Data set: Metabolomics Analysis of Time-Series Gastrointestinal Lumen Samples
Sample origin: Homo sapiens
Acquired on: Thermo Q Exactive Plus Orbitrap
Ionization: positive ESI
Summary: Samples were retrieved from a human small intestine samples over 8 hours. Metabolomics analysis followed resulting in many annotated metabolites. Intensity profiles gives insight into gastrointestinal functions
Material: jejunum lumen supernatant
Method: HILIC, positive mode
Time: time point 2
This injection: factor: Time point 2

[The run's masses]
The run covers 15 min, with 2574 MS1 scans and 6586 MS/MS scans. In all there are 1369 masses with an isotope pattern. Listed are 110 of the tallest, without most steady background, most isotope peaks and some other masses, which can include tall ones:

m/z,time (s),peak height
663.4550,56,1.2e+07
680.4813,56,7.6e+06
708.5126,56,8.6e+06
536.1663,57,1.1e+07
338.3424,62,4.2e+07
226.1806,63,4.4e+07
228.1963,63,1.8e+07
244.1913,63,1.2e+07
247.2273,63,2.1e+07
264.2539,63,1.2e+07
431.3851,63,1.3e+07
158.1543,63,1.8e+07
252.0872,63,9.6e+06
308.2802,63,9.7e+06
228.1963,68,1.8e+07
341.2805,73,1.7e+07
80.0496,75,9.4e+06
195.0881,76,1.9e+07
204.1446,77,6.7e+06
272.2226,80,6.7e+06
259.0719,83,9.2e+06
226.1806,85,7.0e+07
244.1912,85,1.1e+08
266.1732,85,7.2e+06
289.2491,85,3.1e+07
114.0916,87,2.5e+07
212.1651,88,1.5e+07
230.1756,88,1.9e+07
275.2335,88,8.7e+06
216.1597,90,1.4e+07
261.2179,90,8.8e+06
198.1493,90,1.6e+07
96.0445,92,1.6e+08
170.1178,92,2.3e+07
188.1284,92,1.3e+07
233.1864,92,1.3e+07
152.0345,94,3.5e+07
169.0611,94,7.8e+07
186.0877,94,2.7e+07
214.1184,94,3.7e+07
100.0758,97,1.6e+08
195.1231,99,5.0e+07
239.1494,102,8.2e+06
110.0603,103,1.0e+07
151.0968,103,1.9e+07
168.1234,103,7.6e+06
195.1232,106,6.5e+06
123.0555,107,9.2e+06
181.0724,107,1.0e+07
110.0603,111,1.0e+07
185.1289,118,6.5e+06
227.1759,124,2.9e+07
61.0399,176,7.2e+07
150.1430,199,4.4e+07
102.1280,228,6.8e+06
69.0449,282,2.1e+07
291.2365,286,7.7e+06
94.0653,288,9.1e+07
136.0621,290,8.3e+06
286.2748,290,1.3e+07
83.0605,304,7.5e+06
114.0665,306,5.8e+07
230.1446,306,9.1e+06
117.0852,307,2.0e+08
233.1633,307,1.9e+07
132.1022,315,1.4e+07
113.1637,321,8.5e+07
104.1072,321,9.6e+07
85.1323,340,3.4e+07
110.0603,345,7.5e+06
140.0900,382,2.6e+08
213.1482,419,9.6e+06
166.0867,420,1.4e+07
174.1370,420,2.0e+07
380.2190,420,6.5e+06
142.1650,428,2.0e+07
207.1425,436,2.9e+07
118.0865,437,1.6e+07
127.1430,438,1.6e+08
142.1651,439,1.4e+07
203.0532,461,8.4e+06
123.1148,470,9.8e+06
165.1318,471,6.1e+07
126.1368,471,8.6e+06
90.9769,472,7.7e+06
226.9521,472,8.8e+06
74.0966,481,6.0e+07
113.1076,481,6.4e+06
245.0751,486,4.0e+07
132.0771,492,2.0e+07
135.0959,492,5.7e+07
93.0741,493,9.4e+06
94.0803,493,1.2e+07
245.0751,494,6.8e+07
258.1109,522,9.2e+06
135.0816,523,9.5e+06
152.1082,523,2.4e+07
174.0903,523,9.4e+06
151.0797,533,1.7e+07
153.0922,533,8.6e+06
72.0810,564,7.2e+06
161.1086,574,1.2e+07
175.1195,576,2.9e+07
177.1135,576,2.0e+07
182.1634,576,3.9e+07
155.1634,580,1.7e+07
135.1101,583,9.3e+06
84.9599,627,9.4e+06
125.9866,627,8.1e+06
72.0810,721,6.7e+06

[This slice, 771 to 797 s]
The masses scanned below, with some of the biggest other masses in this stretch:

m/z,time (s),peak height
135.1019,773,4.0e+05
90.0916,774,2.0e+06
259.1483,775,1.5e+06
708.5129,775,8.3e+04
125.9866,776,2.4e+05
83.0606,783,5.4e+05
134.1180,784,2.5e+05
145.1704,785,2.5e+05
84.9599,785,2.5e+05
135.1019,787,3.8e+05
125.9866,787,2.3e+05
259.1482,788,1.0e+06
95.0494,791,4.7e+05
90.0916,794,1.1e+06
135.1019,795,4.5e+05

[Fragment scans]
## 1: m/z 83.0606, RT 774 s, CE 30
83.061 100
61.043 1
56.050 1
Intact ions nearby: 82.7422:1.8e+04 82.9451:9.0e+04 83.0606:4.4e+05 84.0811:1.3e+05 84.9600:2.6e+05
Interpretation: Likely formula C4H6N2 ([M+H]+, ion C4H7N2+). A better scan would help confirm this.
Peaks:
83.061 = C4H7N2+ precursor
56.050 = C3H6N+ (HCN lost)
Ranked candidates for C4H6N2 [M+H]+:
Fomepizole, Cc1cn[nH]c1 (0.37)
1-Methylimidazole, Cn1ccnc1 (0.15)
2-Methylimidazole, Cc1ncc[nH]1 (0.05)
other (0.43)

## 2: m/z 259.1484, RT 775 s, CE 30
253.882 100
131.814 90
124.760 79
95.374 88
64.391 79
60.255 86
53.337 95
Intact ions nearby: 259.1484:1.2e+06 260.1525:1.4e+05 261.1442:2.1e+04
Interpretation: Reads as inorganic or metal-containing ion. A better scan would help confirm this.

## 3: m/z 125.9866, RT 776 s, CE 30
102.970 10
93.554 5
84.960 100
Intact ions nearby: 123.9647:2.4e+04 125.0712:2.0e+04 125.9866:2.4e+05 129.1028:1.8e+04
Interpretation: Reads as calcium adduct ion (CaC3H4NO2+). A better scan would help confirm this.

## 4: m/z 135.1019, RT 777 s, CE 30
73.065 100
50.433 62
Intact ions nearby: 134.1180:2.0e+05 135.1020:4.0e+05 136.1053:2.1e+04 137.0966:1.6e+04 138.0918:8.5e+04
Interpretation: Likely formula C6H14O3 ([M+H]+, ion C6H15O3+). Likely class: Organooxygen compounds. A better scan would help confirm this.
Peaks:
73.065 = C4H9O+ (C2H6O2 lost)
Ranked candidates for C6H14O3 [M+H]+:
2-(2-Ethoxyethoxy)ethanol, CCOCCOCCO (0.29)
1-methoxy-2-(methoxymethoxy)propane, COCOC(C)COC (0.03)
other (0.68)

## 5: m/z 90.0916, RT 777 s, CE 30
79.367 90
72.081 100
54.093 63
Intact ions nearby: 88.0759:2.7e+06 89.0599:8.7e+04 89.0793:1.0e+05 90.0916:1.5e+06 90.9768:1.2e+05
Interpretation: Composition C4H12NO+; not identified further. A better scan would help confirm this.

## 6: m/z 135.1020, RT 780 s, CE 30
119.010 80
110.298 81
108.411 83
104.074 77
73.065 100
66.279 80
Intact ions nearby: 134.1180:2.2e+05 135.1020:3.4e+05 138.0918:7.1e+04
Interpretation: Likely formula C6H14O3 ([M+H]+, ion C6H15O3+). Much of the strong signal is not assigned to this ion.

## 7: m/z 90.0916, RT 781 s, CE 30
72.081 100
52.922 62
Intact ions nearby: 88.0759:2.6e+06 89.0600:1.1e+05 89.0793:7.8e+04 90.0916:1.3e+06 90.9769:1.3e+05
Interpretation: Likely formula C4H11NO ([M+H]+, ion C4H12NO+).
Peaks:
72.081 = C4H10N+ (H2O lost)
Ranked candidates for C4H11NO [M+H]+:
Dimethylethanolamine, CN(C)CCO (0.10)
2-(ethylamino)ethanol, CCNCCO (0.03)
other (0.87)

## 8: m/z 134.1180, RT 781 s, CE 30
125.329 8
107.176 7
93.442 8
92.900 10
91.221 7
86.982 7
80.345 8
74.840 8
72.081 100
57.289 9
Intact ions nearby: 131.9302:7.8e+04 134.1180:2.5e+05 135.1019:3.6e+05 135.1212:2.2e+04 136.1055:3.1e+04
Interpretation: Likely formula C6H15NO2 ([M+H]+, ion C6H16NO2+).
Peaks:
72.081 = C4H10N+ (C2H6O2 lost)
Ranked candidates for C6H15NO2 [M+H]+:
2-(2-(Dimethylamino)ethoxy)ethanol, CN(C)CCOCCO (0.24)
2-(3-amino-2-methylpropoxy)ethanol, CC(CN)COCCO (0.04)
other (0.72)

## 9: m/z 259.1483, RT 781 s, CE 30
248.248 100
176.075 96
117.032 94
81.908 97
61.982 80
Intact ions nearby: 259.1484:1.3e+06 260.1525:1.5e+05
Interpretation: Reads as inorganic or metal-containing ion. A better scan would help confirm this.

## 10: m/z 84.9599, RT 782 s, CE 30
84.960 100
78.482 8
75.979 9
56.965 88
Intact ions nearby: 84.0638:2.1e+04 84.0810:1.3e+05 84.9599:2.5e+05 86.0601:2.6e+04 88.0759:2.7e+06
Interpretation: Reads as inorganic or metal-containing ion. A better scan would help confirm this.

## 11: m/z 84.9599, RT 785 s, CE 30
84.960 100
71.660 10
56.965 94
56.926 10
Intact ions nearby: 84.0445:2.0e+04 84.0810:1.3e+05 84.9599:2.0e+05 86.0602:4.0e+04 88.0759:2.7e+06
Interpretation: Reads as inorganic or metal-containing ion. A better scan would help confirm this.

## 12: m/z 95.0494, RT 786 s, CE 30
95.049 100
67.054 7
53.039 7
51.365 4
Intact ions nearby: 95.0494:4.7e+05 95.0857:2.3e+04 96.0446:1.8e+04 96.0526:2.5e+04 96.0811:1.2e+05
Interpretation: Likely formula C6H6O ([M+H]+, ion C6H7O+).
Peaks:
95.049 = C6H7O+ precursor
67.054 = C5H7+ (CO lost)
53.039 = C4H5+ (C2H2O lost)
Ranked candidates for C6H6O [M+H]+:
Phenol, Oc1ccccc1 (0.41)
bicyclo[2.2.0]hex-5-en-2-one, O=C1CC2C=CC12 (0.04)
other (0.55)

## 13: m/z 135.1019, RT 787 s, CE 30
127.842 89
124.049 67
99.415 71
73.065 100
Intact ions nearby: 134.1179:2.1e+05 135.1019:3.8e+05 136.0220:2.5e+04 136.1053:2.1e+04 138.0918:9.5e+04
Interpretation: Likely formula C6H14O3 ([M+H]+, ion C6H15O3+). Much of the strong signal is not assigned to this ion.

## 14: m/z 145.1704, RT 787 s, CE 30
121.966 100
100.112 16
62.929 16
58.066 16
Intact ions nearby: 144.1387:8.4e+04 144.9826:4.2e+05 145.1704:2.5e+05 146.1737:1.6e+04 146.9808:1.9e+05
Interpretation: Ion formula probably C8H21N2+. Much of the strong signal is not assigned to this ion. The spectrum may be mixed.

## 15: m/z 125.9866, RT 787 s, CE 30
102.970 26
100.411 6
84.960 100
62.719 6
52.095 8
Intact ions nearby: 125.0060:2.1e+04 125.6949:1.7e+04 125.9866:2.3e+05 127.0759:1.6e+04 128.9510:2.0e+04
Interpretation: Reads as calcium adduct ion (CaC3H4NO2+). A better scan would help confirm this.

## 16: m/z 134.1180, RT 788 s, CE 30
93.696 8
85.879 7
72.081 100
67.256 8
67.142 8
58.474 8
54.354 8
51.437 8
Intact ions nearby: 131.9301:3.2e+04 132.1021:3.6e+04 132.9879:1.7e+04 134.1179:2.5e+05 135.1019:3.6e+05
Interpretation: Likely formula C6H15NO2 ([M+H]+, ion C6H16NO2+). A better scan would help confirm this.
Peaks:
72.081 = C4H10N+ (C2H6O2 lost)

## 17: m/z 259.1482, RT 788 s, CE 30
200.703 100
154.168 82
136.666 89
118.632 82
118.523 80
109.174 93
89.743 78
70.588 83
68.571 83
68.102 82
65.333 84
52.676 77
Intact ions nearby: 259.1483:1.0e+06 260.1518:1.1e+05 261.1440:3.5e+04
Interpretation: Reads as inorganic or metal-containing ion. A better scan would help confirm this.

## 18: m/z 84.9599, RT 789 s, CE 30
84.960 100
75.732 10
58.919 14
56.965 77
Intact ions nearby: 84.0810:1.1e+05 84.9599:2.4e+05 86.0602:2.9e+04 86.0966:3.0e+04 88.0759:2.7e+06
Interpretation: Reads as inorganic or metal-containing ion. A better scan would help confirm this.

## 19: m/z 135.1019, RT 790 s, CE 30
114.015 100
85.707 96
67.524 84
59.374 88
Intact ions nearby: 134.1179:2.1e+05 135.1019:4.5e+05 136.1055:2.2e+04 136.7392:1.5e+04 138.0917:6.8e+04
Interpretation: Composition C6H15O3+; not identified further. A better scan would help confirm this. Much of the strong signal is not assigned to this ion.

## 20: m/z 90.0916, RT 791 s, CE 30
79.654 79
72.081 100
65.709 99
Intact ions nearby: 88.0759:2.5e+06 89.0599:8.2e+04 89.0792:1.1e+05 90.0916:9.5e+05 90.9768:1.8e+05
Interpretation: Composition C4H12NO+; not identified further. A better scan would help confirm this.

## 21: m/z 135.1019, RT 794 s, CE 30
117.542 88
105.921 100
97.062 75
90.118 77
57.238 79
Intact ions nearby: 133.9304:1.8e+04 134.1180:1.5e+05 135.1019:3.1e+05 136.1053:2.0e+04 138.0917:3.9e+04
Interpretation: Likely formula C6H14O3 ([M+H]+, ion C6H15O3+). Much of the strong signal is not assigned to this ion.

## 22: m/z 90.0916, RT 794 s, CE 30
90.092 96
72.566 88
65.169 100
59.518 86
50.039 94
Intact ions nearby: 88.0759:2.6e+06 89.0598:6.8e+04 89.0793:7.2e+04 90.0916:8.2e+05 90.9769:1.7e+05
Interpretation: Composition C4H12NO+; not identified further. A better scan would help confirm this. Much of the strong signal is not assigned to this ion.

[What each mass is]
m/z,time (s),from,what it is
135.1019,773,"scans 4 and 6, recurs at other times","probably C6H14O3 [M+H]+ (perhaps background, or a peak's tail)"
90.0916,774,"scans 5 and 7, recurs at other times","probably C4H11NO [M+H]+ (perhaps background, or a peak's tail)"
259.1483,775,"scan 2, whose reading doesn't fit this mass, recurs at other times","unknown (perhaps background, or a peak's tail)"
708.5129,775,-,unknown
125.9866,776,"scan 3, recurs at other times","probably a calcium adduct ion (perhaps background, or a peak's tail)"
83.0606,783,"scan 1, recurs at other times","probably C4H6N2 [M+H]+ (perhaps background, or a peak's tail)"
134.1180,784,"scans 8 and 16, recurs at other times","probably C6H15NO2 [M+H]+ (perhaps background, or a peak's tail)"
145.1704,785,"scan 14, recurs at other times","tentatively C8H21N2+ (the spectrum may be mixed) (perhaps background, or a peak's tail)"
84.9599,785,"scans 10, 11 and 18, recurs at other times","probably an inorganic or metal-containing ion (perhaps background, or a peak's tail)"
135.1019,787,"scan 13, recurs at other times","probably C6H14O3 [M+H]+ (the spectrum may be mixed) (perhaps background, or a peak's tail)"
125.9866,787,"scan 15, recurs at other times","probably a calcium adduct ion (perhaps background, or a peak's tail)"
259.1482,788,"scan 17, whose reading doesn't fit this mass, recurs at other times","unknown (perhaps background, or a peak's tail)"
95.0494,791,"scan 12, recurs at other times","probably C6H6O [M+H]+ (perhaps background, or a peak's tail)"
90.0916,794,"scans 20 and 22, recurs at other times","probably C4H12NO+ (perhaps background, or a peak's tail)"
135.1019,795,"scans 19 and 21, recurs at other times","probably C6H14O3 [M+H]+ (the spectrum may be mixed) (perhaps background, or a peak's tail)"